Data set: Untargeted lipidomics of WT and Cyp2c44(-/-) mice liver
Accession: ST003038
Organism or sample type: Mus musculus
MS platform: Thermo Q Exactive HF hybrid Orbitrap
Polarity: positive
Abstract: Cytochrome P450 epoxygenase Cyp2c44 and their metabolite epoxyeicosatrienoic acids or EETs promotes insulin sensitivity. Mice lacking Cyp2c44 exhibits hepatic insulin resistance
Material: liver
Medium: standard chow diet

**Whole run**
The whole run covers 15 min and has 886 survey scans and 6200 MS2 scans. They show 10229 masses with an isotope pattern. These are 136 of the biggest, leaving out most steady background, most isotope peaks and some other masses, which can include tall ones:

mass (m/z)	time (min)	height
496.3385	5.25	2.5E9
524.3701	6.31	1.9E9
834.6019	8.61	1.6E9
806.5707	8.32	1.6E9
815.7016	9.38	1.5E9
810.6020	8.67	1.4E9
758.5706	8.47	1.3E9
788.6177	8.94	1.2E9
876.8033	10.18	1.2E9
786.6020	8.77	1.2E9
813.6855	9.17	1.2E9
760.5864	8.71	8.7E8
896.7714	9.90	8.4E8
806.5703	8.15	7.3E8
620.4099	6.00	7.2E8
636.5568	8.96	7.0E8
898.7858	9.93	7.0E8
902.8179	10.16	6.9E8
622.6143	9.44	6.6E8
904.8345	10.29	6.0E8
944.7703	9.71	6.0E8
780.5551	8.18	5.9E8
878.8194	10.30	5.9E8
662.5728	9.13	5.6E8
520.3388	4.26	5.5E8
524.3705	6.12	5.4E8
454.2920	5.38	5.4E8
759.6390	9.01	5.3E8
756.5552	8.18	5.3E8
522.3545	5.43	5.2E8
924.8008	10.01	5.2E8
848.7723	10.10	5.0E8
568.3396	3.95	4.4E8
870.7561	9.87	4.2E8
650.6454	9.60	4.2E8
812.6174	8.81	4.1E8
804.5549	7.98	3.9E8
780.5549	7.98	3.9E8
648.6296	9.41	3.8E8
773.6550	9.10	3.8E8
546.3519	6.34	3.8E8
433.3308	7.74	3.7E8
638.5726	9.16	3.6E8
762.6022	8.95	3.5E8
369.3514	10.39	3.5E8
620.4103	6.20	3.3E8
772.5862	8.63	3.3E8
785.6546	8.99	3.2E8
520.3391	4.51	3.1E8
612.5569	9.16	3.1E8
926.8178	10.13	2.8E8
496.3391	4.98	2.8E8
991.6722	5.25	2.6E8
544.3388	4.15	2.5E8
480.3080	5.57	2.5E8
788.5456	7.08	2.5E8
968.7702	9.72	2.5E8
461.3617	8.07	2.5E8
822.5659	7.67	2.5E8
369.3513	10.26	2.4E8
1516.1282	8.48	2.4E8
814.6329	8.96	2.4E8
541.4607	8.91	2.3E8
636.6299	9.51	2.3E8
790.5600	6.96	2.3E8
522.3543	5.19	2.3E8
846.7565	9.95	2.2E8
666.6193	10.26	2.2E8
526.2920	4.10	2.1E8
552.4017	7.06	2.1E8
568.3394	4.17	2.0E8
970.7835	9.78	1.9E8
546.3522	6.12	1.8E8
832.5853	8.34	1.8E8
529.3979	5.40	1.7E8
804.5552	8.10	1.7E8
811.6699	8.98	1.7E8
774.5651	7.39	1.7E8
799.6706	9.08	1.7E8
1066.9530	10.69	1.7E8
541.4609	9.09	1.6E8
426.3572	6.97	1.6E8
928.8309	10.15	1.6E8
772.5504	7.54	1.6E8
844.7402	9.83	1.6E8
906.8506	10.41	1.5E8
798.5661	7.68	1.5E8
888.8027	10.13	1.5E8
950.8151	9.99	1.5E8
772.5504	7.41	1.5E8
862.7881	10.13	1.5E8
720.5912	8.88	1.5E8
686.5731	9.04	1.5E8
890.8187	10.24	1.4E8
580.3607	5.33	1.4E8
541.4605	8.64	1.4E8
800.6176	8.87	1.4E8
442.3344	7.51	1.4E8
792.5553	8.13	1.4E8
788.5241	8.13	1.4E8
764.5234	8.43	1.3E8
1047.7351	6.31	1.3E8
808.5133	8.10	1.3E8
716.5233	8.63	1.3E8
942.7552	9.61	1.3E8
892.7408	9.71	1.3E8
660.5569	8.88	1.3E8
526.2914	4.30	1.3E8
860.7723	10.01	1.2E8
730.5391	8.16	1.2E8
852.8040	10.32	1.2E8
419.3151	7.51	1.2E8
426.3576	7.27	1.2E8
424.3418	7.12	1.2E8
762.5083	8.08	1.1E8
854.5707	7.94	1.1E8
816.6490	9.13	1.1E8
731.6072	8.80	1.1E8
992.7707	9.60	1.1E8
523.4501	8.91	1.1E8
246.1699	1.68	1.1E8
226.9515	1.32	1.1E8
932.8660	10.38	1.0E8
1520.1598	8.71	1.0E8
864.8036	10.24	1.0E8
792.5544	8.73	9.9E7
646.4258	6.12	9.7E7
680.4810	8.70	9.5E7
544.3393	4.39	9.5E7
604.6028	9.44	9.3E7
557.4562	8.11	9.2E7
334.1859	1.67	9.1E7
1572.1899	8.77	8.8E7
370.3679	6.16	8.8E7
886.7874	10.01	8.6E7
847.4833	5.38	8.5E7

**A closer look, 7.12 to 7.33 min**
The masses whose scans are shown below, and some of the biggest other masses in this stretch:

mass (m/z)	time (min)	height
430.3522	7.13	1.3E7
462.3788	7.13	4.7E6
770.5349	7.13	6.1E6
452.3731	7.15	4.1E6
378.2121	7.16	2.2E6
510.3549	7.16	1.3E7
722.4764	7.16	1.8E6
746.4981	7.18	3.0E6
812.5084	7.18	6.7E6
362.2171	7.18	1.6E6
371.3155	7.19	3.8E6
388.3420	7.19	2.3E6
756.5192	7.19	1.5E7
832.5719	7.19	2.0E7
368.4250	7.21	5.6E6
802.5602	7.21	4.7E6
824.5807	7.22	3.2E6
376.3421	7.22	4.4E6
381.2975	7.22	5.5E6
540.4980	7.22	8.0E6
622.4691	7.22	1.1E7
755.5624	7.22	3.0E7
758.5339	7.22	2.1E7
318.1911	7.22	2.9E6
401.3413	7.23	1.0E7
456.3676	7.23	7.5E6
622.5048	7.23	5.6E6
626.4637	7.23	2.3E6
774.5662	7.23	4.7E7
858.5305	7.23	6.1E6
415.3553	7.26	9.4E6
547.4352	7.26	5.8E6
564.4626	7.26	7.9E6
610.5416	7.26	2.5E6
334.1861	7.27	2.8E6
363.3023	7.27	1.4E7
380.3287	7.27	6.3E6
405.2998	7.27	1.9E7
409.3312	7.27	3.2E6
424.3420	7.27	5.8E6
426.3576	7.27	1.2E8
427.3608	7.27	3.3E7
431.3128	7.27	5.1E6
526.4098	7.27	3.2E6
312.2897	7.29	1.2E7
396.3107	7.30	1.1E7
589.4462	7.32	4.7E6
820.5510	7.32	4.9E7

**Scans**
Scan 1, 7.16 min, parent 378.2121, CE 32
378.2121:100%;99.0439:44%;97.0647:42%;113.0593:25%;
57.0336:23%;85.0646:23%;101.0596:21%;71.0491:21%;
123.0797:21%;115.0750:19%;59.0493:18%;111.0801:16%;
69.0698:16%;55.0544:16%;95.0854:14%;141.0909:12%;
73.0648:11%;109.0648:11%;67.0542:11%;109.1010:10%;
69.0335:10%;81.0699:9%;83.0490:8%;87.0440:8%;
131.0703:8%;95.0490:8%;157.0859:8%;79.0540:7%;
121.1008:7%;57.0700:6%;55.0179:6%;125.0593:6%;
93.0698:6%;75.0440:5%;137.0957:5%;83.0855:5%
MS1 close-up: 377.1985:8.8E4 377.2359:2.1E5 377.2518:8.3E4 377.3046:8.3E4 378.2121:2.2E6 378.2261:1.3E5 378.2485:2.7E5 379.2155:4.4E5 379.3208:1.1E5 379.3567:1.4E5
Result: Ion formula C17H32NO8+; adduct and structure open. (p = 0.91).
Ranked candidates for C17H28O8 [M+NH4]+:
C(OCC(COCC1CO1)(COCC1CO1)COCC1CO1)C1CO1 12%
none of these 88%
Peaks:
55.0179 = C3H3O+
55.0544 = C4H7+
57.0336 = C3H5O+
57.0700 = C4H9+
59.0493 = C3H7O+
67.0542 = C5H7+
69.0335 = C4H5O+
69.0698 = C5H9+
71.0491 = C4H7O+
73.0648 = C4H9O+
75.0440 = C3H7O2+
79.0540 = C6H7+
81.0699 = C6H9+
83.0490 = C5H7O+
83.0855 = C6H11+
85.0646 = C5H9O+
87.0440 = C4H7O2+
93.0698 = C7H9+
95.0490 = C6H7O+
95.0854 = C7H11+
97.0647 = C6H9O+
99.0439 = C5H7O2+
101.0596 = C5H9O2+
109.0648 = C7H9O+
109.1010 = C8H13+
111.0801 = C7H11O+
113.0593 = C6H9O2+
115.0750 = C6H11O2+
125.0593 = C7H9O2+
131.0703 = C6H11O3+
137.0957 = C9H13O+
141.0909 = C8H13O2+
157.0859 = C8H13O3+
378.2121 = C17H32NO8+ precursor

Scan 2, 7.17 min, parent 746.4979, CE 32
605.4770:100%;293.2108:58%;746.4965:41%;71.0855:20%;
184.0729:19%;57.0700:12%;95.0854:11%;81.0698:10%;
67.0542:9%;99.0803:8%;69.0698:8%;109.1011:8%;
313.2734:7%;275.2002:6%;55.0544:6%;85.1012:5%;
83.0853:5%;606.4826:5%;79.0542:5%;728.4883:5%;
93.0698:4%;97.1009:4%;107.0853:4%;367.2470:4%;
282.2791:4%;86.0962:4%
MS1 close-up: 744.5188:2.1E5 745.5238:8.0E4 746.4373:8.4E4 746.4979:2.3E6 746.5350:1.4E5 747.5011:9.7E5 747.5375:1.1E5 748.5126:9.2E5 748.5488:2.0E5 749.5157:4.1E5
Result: Mass differences fit C2H8NO4P to 605.4770. Formula candidates: C39H73NO10P+, score 0.75; C46H68NO7+, score 0.19. Top candidate: [M+H]+ of C39H72NO10P. Under C39H73NO10P+: assigned product ions: 728.4883 C39H71NO9P+, 605.4770 C37H65O6+, 367.2470 C21H35O5+, 313.2734 C19H37O3+, 293.2108 C18H29O3+, 275.2002 C18H27O2+, 184.0729 C5H15NO4P+, 109.1011 C8H13+, 107.0853 C8H11+, 99.0803 C6H11O+, 97.1009 C7H13+, 95.0854 C7H11+, 93.0698 C7H9+, 85.1012 C6H13+, 83.0853 C6H11+, 81.0698 C6H9+, 79.0542 C6H7+, 71.0855 C5H11+, 69.0698 C5H9+, 67.0542 C5H7+, 57.0700 C4H9+, 55.0544 C4H7+. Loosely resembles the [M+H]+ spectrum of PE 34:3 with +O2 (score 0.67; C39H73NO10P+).

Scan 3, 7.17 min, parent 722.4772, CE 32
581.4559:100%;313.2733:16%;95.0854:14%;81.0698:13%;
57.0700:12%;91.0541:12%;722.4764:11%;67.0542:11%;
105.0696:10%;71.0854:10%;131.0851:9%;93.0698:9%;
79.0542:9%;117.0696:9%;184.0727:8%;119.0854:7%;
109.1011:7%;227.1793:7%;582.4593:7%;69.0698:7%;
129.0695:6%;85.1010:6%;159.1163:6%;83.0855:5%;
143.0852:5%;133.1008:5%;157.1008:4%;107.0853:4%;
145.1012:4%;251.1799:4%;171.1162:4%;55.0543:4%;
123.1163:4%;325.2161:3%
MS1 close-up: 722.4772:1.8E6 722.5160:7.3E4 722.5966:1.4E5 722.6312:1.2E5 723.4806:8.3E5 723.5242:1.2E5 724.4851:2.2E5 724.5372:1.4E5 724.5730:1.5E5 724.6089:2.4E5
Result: Ion formula probably C40H69NO8P+. (p = 0.83).
Peaks:
57.0700 = C4H9+
67.0542 = C5H7+
69.0698 = C5H9+
71.0854 = C5H11+
79.0542 = C6H7+
81.0698 = C6H9+
83.0855 = C6H11+
85.1010 = C6H13+
91.0541 = C7H7+
93.0698 = C7H9+
95.0854 = C7H11+
105.0696 = C8H9+
107.0853 = C8H11+
109.1011 = C8H13+
117.0696 = C9H9+
119.0854 = C9H11+
129.0695 = C10H9+
131.0851 = C10H11+
133.1008 = C10H13+
143.0852 = C11H11+
145.1012 = C11H13+
157.1008 = C12H13+
159.1163 = C12H15+
184.0727 = C5H15NO4P+
227.1793 = C17H23+
313.2733 = C19H37O3+
581.4559 = C38H61O4+ (C2H8NO4P lost)
722.4764 = C40H69NO8P+ precursor

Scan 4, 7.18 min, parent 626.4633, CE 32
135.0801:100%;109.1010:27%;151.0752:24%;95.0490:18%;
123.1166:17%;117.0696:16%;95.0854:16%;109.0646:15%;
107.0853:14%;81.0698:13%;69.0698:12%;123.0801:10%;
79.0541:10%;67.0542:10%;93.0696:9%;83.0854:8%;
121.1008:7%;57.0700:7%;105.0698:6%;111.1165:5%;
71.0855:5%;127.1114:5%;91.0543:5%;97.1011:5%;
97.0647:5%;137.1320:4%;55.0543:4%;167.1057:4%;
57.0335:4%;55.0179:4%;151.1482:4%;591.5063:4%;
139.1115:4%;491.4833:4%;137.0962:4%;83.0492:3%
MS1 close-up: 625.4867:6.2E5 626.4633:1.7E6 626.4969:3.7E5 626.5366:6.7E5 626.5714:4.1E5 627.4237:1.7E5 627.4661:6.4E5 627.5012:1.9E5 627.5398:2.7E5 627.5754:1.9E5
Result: Formula candidates: C35H64NO8+, score 0.63. Under C35H64NO8+: fragments: 167.1057 C10H15O2+, 151.0752 C9H11O2+, 137.1320 C10H17+, 135.0801 C9H11O+, 127.1114 C8H15O+, 117.0696 C9H9+, 111.1165 C8H15+, 109.1010 C8H13+, 109.0646 C7H9O+, 107.0853 C8H11+, 105.0698 C8H9+, 97.1011 C7H13+, 97.0647 C6H9O+, 95.0854 C7H11+, 95.0490 C6H7O+, 93.0696 C7H9+, 91.0543 C7H7+, 83.0854 C6H11+, 81.0698 C6H9+, 79.0541 C6H7+, 71.0855 C5H11+, 69.0698 C5H9+, 67.0542 C5H7+, 57.0700 C4H9+, 55.0543 C4H7+.

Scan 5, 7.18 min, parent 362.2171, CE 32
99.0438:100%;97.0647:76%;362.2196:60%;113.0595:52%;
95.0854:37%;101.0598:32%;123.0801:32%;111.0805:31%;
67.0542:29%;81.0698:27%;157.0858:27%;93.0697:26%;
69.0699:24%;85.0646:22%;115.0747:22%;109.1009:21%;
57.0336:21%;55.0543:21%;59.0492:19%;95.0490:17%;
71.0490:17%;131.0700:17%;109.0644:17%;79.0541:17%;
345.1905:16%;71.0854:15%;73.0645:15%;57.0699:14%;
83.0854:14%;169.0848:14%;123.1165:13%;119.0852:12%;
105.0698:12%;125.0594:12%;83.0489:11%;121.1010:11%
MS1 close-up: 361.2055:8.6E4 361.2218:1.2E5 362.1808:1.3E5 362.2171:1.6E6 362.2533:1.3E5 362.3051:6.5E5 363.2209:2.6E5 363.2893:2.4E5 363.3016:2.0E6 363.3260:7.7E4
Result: Ion formula probably C17H32NO7+. (p = 0.57).
Ranked candidates for C17H28O7 [M+NH4]+:
Monic acid A, CC(=CC(=O)O)CC1OCC(CC2OC2C(C)C(C)O)C(O)C1O 20%
none of these 80%
Peaks:
55.0543 = C4H7+
57.0336 = C3H5O+
57.0699 = C4H9+
59.0492 = C3H7O+
67.0542 = C5H7+
69.0699 = C5H9+
71.0490 = C4H7O+
71.0854 = C5H11+
73.0645 = C4H9O+
79.0541 = C6H7+
81.0698 = C6H9+
83.0489 = C5H7O+
83.0854 = C6H11+
85.0646 = C5H9O+
93.0697 = C7H9+
95.0490 = C6H7O+
95.0854 = C7H11+
97.0647 = C6H9O+
99.0438 = C5H7O2+
101.0598 = C5H9O2+
105.0698 = C8H9+
109.0644 = C7H9O+
109.1009 = C8H13+
111.0805 = C7H11O+
113.0595 = C6H9O2+
115.0747 = C6H11O2+
119.0852 = C9H11+
125.0594 = C7H9O2+
131.0700 = C6H11O3+
157.0858 = C8H13O3+
169.0848 = C9H13O3+ (C8H19NO4 lost)
345.1905 = C17H29O7+ (NH3 lost)
362.2196 = C17H32NO7+ precursor

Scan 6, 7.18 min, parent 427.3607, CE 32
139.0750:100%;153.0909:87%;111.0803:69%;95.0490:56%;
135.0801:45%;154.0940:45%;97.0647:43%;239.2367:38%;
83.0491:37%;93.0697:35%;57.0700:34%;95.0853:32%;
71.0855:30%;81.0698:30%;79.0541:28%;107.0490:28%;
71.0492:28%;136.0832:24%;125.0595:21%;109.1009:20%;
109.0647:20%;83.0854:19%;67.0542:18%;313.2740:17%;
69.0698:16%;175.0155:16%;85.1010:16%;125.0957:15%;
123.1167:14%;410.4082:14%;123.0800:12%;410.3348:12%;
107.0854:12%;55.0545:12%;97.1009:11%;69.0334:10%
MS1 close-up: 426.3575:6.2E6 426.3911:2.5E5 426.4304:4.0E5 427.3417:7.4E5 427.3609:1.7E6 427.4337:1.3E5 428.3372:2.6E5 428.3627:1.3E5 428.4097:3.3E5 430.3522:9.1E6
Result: C25H48NO4+; most likely C25H44O4 as [M+NH4]+. No structure assigned. The selected precursor is its M+1 isotope peak. (p = 0.75)

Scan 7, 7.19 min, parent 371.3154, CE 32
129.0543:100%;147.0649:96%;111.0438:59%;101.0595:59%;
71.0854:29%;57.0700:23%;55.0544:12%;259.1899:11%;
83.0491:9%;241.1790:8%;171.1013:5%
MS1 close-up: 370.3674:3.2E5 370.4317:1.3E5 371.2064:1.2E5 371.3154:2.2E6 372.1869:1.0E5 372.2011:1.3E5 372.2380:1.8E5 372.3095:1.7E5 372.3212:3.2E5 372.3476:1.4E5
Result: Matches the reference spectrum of Di(2-ethylhexyl) adipate. Formula C22H42O4, ion [M+H]+, structure CCCCC(CC)COC(=O)CCCCC(=O)OCC(CC)CCCC. No standard was run, so an isomer is possible.
Peaks:
55.0544 = C4H7+
57.0700 = C4H9+ (*CCCC)
71.0854 = C5H11+
83.0491 = C5H7O+
101.0595 = C5H9O2+
111.0438 = C6H7O2+
129.0543 = C6H9O3+
147.0649 = C6H11O4+
241.1790 = C14H25O3+ (*C(=O)CCCCC(=O)OCC(CC)CCCC)
259.1899 = C14H27O4+ (*OC(=O)CCCCC(=O)OCC(CC)CCCC)

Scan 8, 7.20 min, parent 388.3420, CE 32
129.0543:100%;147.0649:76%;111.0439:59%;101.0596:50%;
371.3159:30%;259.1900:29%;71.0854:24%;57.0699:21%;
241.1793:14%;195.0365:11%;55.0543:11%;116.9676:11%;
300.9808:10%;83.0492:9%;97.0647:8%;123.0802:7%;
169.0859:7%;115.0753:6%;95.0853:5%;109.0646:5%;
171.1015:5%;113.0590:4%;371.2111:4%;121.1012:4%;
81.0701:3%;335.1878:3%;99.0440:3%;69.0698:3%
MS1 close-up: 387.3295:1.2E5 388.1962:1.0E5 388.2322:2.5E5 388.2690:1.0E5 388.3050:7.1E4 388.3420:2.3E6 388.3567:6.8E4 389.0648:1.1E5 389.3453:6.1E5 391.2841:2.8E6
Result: Appears at about the same time as scan 7, and the two masses fit one molecule, C22H42O4, as [M+H]+ there and [M+NH4]+ here. [M+NH4]+ of C22H42O4; best candidate, uncertain: Di(2-ethylhexyl) adipate, CCCCC(CC)COC(=O)CCCCC(=O)OCC(CC)CCCC. (p = 0.67).
Ranked candidates for C22H42O4 [M+NH4]+:
Di(2-ethylhexyl) adipate, CCCCC(CC)COC(=O)CCCCC(=O)OCC(CC)CCCC 67%
Dioctyl adipate, CCCCCCCCOC(=O)CCCCC(=O)OCCCCCCCC 13%
bis(6-methylheptyl) hexanedioate, CC(C)CCCCCOC(=O)CCCCC(=O)OCCCCCC(C)C 3%
bis(2,2,4-trimethylpentyl) hexanedioate, CC(C)CC(C)(C)COC(=O)CCCCC(=O)OCC(C)(C)CC(C)C 3%
none of these 14%
Peaks:
55.0543 = C4H7+
57.0699 = C4H9+
71.0854 = C5H11+
83.0492 = C5H7O+
95.0853 = C7H11+
97.0647 = C6H9O+
101.0596 = C5H9O2+
109.0646 = C7H9O+
111.0439 = C6H7O2+
115.0753 = C6H11O2+
129.0543 = C6H9O3+
147.0649 = C6H11O4+
169.0859 = C9H13O3+
171.1015 = C9H15O3+
259.1900 = C14H27O4+ (C8H19N lost)
371.3159 = C22H43O4+ (NH3 lost)

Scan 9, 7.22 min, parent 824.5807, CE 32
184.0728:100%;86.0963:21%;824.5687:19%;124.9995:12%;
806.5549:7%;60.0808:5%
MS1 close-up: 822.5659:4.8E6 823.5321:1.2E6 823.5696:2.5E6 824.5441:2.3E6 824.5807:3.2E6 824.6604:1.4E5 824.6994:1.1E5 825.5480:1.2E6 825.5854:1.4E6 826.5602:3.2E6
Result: Lipid PC 38:5;O (C46H82NO9P, [M+H]+); chains and positions are not fixed. (p = 0.94).
Peaks:
60.0808 = C3H10N+
86.0963 = C5H12N+
124.9995 = C2H6O4P+
184.0728 = C5H15NO4P+

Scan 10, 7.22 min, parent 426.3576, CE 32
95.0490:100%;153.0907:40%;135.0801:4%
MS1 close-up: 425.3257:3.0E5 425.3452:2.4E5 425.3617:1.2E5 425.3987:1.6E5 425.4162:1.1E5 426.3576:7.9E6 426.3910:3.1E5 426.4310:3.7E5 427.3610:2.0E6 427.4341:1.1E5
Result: C25H48NO4+; most likely C25H44O4 as [M+NH4]+. No structure assigned. (p = 0.95).
Peaks:
95.0490 = C6H7O+
135.0801 = C9H11O+
153.0907 = C9H13O2+

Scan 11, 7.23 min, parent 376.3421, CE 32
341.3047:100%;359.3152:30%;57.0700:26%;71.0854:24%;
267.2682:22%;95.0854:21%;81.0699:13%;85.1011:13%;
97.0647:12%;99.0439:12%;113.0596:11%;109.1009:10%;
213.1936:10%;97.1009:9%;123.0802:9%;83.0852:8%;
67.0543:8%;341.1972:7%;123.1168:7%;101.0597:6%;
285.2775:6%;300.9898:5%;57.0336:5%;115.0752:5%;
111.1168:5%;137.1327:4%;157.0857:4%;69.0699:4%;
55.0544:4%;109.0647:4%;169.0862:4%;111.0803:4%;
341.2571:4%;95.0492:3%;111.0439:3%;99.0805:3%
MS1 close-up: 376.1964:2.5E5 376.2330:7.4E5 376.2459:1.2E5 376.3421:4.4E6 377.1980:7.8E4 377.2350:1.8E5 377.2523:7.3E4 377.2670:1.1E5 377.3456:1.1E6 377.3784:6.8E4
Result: Probably MG 18:0, C21H42O4, as [M+NH4]+. (p = 0.80).
Peaks:
55.0544 = C4H7+
57.0336 = C3H5O+
57.0700 = C4H9+
67.0543 = C5H7+
69.0699 = C5H9+
71.0854 = C5H11+
81.0699 = C6H9+
83.0852 = C6H11+
85.1011 = C6H13+
95.0854 = C7H11+
97.0647 = C6H9O+
97.1009 = C7H13+
99.0439 = C5H7O2+
101.0597 = C5H9O2+
109.1009 = C8H13+
111.1168 = C8H15+
113.0596 = C6H9O2+
115.0752 = C6H11O2+
137.1327 = C10H17+
157.0857 = C8H13O3+
267.2682 = C18H35O+
285.2775 = C18H37O2+ (C3H9NO2 lost)
341.3047 = C21H41O3+ (H2O + NH3 lost)
359.3152 = C21H43O4+ (NH3 lost)

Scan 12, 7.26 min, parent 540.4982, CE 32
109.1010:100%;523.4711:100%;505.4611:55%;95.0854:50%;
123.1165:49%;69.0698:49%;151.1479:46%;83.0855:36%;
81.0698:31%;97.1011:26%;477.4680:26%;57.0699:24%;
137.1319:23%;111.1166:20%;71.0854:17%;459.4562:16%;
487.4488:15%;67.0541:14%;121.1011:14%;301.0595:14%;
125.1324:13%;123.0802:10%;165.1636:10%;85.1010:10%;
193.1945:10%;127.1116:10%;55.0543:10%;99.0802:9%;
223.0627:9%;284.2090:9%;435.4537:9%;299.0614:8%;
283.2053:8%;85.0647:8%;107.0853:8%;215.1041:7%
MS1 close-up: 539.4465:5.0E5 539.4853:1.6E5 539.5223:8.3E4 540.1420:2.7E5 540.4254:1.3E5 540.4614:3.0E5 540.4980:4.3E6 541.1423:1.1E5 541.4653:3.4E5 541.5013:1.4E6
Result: C33H66NO4+; most likely C33H62O4 as [M+NH4]+. No structure assigned. (p = 0.97).
Peaks:
55.0543 = C4H7+
57.0699 = C4H9+
67.0541 = C5H7+
69.0698 = C5H9+
71.0854 = C5H11+
81.0698 = C6H9+
83.0855 = C6H11+
85.0647 = C5H9O+
85.1010 = C6H13+
95.0854 = C7H11+
97.1011 = C7H13+
99.0802 = C6H11O+
107.0853 = C8H11+
109.1010 = C8H13+
111.1166 = C8H15+
125.1324 = C9H17+
127.1116 = C8H15O+
137.1319 = C10H17+
151.1479 = C11H19+
165.1636 = C12H21+
193.1945 = C14H25+
435.4537 = C30H59O+ (C3H7NO3 lost)
459.4562 = C32H59O+
477.4680 = C32H61O2+ (CH5NO2 lost)
487.4488 = C33H59O2+ (2 H2O + NH3 lost)
505.4611 = C33H61O3+ (H2O + NH3 lost)
523.4711 = C33H63O4+ (NH3 lost)

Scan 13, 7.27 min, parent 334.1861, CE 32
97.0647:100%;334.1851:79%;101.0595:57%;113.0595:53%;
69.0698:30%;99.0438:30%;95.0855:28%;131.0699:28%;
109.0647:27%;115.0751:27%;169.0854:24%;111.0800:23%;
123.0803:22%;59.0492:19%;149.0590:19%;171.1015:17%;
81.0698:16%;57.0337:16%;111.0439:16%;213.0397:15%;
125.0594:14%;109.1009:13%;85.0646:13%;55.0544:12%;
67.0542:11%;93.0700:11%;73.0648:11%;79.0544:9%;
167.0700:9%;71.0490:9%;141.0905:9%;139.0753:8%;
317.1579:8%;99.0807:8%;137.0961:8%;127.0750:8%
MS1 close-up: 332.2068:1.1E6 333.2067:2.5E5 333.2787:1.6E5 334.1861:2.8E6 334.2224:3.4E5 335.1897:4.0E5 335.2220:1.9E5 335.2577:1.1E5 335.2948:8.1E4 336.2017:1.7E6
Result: C15H28NO7+; most likely C15H24O7 as [M+NH4]+. No structure assigned. (p = 0.90).
Peaks:
55.0544 = C4H7+
57.0337 = C3H5O+
59.0492 = C3H7O+
67.0542 = C5H7+
69.0698 = C5H9+
71.0490 = C4H7O+
73.0648 = C4H9O+
79.0544 = C6H7+
81.0698 = C6H9+
85.0646 = C5H9O+
93.0700 = C7H9+
95.0855 = C7H11+
97.0647 = C6H9O+
99.0438 = C5H7O2+
99.0807 = C6H11O+
101.0595 = C5H9O2+
109.0647 = C7H9O+
109.1009 = C8H13+
111.0439 = C6H7O2+
111.0800 = C7H11O+
113.0595 = C6H9O2+
115.0751 = C6H11O2+
125.0594 = C7H9O2+
127.0750 = C7H11O2+
131.0699 = C6H11O3+
137.0961 = C9H13O+ (C6H15NO6 lost)
139.0753 = C8H11O2+ (C7H17NO5 lost)
141.0905 = C8H13O2+ (C7H15NO5 lost)
149.0590 = C9H9O2+
167.0700 = C9H11O3+
169.0854 = C9H13O3+ (C6H15NO4 lost)
171.1015 = C9H15O3+ (C6H13NO4 lost)
317.1579 = C15H25O7+ (NH3 lost)
334.1851 = C15H28NO7+ precursor

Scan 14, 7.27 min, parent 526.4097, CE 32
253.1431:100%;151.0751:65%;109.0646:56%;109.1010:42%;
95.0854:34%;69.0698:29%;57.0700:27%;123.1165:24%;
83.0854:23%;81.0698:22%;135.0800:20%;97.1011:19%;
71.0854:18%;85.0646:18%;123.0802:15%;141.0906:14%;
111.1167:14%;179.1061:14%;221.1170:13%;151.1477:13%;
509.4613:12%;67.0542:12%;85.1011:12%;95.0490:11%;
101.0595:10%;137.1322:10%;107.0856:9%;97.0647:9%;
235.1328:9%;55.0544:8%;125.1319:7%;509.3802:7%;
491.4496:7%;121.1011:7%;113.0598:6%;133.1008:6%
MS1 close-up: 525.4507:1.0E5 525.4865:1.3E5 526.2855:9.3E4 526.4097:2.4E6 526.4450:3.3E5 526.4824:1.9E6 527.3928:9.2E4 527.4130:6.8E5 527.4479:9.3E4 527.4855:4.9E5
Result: C30H56NO6+; most likely C30H52O6 as [M+NH4]+. No structure assigned. (p = 0.78).
Peaks:
55.0544 = C4H7+
57.0700 = C4H9+
67.0542 = C5H7+
69.0698 = C5H9+
71.0854 = C5H11+
81.0698 = C6H9+
83.0854 = C6H11+
85.0646 = C5H9O+
85.1011 = C6H13+
95.0490 = C6H7O+
95.0854 = C7H11+
97.0647 = C6H9O+
97.1011 = C7H13+
101.0595 = C5H9O2+
107.0856 = C8H11+
109.0646 = C7H9O+
109.1010 = C8H13+
111.1167 = C8H15+
113.0598 = C6H9O2+
125.1319 = C9H17+
133.1008 = C10H13+
135.0800 = C9H11O+
137.1322 = C10H17+
141.0906 = C8H13O2+
151.0751 = C9H11O2+
151.1477 = C11H19+
179.1061 = C11H15O2+
221.1170 = C13H17O3+
235.1328 = C14H19O3+
253.1431 = C14H21O4+
509.3802 = C30H53O6+ (NH3 lost)

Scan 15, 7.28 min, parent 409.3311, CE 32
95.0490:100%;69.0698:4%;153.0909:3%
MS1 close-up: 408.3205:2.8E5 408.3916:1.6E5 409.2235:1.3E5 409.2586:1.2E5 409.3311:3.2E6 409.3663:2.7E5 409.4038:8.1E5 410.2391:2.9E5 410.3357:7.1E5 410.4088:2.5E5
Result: Elutes with scan 10, and the two masses fit one molecule, C25H44O4, as [M+NH4]+ there and [M+H]+ here. The ion is then C25H45O4+.
Peaks:
95.0490 = C6H7O+

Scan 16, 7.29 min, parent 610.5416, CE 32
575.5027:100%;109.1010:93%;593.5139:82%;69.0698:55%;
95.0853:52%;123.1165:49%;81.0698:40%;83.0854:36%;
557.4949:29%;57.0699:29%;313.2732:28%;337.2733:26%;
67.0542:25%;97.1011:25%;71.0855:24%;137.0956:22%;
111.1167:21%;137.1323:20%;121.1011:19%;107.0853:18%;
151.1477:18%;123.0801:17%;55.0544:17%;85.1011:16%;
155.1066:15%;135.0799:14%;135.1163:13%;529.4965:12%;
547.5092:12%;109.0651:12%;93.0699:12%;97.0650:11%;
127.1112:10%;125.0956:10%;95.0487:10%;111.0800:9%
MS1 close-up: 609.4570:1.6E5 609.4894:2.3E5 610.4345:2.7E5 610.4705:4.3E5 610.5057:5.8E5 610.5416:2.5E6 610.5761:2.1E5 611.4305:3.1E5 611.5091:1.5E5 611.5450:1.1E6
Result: DG 16:0_18:2, C37H68O5, [M+NH4]+; diacylglycerol by its class-specific fragments.
Peaks:
55.0544 = C4H7+
57.0699 = C4H9+
67.0542 = C5H7+
69.0698 = C5H9+
71.0855 = C5H11+
81.0698 = C6H9+
83.0854 = C6H11+
85.1011 = C6H13+
93.0699 = C7H9+
95.0487 = C6H7O+
95.0853 = C7H11+
97.0650 = C6H9O+
97.1011 = C7H13+
107.0853 = C8H11+
109.0651 = C7H9O+
109.1010 = C8H13+
111.0800 = C7H11O+
111.1167 = C8H15+
125.0956 = C8H13O+
127.1112 = C8H15O+
135.0799 = C9H11O+
135.1163 = C10H15+
137.0956 = C9H13O+
137.1323 = C10H17+
151.1477 = C11H19+
155.1066 = C9H15O2+
313.2732 = C19H37O3+
337.2733 = C21H37O3+
529.4965 = C36H65O2+
547.5092 = C36H67O3+ (CH5NO2 lost)
557.4949 = C37H65O3+ (2 H2O + NH3 lost)
575.5027 = C37H67O4+ (H2O + NH3 lost)
593.5139 = C37H69O5+ (NH3 lost)

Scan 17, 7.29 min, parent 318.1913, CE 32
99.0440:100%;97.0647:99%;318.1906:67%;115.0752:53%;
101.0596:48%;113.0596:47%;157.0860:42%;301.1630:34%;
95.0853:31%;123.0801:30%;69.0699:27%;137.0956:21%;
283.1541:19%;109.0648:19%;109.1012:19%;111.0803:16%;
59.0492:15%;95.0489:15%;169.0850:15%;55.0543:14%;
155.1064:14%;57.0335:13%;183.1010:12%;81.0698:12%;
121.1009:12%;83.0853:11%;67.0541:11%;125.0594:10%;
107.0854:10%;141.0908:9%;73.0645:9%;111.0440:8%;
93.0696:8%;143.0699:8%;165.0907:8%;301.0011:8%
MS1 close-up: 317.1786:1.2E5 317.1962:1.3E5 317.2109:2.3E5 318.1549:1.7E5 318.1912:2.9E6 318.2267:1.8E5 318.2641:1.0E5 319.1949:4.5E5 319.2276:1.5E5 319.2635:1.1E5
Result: C15H28NO6+; most likely C15H24O6 as [M+NH4]+. No structure assigned. (p = 0.86).
Peaks:
55.0543 = C4H7+
57.0335 = C3H5O+
59.0492 = C3H7O+
67.0541 = C5H7+
69.0699 = C5H9+
73.0645 = C4H9O+
81.0698 = C6H9+
83.0853 = C6H11+
93.0696 = C7H9+
95.0489 = C6H7O+
95.0853 = C7H11+
97.0647 = C6H9O+
99.0440 = C5H7O2+
101.0596 = C5H9O2+
107.0854 = C8H11+
109.0648 = C7H9O+
109.1012 = C8H13+
111.0440 = C6H7O2+
111.0803 = C7H11O+
113.0596 = C6H9O2+
115.0752 = C6H11O2+
125.0594 = C7H9O2+ (C8H19NO4 lost)
137.0956 = C9H13O+ (C6H15NO5 lost)
141.0908 = C8H13O2+ (C7H15NO4 lost)
143.0699 = C7H11O3+ (C8H17NO3 lost)
155.1064 = C9H15O2+ (C6H13NO4 lost)
157.0860 = C8H13O3+ (C7H15NO3 lost)
165.0907 = C10H13O2+
169.0850 = C9H13O3+ (C6H15NO3 lost)
183.1010 = C10H15O3+ (C5H13NO3 lost)
283.1541 = C15H23O5+ (H2O + NH3 lost)
301.1630 = C15H25O6+ (NH3 lost)
318.1906 = C15H28NO6+ precursor

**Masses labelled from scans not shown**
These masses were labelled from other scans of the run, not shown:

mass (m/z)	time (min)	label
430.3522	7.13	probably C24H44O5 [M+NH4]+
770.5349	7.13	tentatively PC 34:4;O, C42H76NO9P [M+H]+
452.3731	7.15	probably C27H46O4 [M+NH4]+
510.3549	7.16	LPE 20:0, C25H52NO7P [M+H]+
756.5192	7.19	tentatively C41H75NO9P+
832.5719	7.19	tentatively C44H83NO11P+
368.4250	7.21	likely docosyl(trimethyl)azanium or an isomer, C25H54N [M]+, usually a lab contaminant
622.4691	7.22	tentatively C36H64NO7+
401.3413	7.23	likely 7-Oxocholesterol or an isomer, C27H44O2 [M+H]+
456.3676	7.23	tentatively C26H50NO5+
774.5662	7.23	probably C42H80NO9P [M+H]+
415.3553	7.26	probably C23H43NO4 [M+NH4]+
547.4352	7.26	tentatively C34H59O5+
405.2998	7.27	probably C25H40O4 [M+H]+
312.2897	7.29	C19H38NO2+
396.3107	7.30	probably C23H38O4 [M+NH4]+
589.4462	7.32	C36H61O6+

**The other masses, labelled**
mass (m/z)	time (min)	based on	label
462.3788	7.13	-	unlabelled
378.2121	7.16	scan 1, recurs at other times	C17H32NO8+ (perhaps background, or a peak's tail)
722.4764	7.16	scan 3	tentatively C40H69NO8P+
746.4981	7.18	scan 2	unlabelled
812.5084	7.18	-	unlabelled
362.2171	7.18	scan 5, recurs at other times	tentatively C17H32NO7+ (perhaps background, or a peak's tail)
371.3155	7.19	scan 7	putatively Di(2-ethylhexyl) adipate, C22H42O4 [M+H]+, usually a lab contaminant
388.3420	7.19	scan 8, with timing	probably [M+NH4]+ of the molecule that gives 371.3155 (putatively Di(2-ethylhexyl) adipate), usually a lab contaminant
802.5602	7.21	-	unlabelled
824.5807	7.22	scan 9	PC 38:5;O, C46H82NO9P [M+H]+
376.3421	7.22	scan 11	likely MG 18:0, C21H42O4 [M+NH4]+
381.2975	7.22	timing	probably [M+Na]+ of the molecule that gives 376.3421 (likely MG 18:0)
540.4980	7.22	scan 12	probably C33H62O4 [M+NH4]+
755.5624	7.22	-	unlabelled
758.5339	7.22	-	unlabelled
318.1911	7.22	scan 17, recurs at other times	probably C15H24O6 [M+NH4]+ (perhaps background, or a peak's tail)
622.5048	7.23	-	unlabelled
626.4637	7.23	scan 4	unlabelled
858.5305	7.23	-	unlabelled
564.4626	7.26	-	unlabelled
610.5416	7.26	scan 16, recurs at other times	DG 16:0_18:2, C37H68O5 [M+NH4]+ (perhaps background, or a peak's tail)
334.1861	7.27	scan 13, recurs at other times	probably C15H24O7 [M+NH4]+ (perhaps background, or a peak's tail)
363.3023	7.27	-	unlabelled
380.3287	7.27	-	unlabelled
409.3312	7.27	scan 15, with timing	probably [M+H]+ of the molecule that gives 426.3576 (C25H44O4)
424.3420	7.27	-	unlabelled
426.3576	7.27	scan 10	probably C25H44O4 [M+NH4]+
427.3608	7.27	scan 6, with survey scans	probably an isotope peak of 426.3576
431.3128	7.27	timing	probably [M+Na]+ of the molecule that gives 426.3576 (C25H44O4)
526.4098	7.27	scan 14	probably C30H52O6 [M+NH4]+
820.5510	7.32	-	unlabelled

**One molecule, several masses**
- At 7.19 min, 2 masses probably come from one molecule, putatively Di(2-ethylhexyl) adipate (C22H42O4), usually a lab contaminant: 371.3155 [M+H]+ and 388.3420 [M+NH4]+.
- At 7.22 min, 2 masses probably come from one molecule, likely MG 18:0 (C21H42O4): 376.3421 [M+NH4]+ and 381.2975 [M+Na]+.
- At 7.27 min, 3 masses probably come from one molecule, C25H44O4: 426.3576 [M+NH4]+, 409.3312 [M+H]+ and 431.3128 [M+Na]+.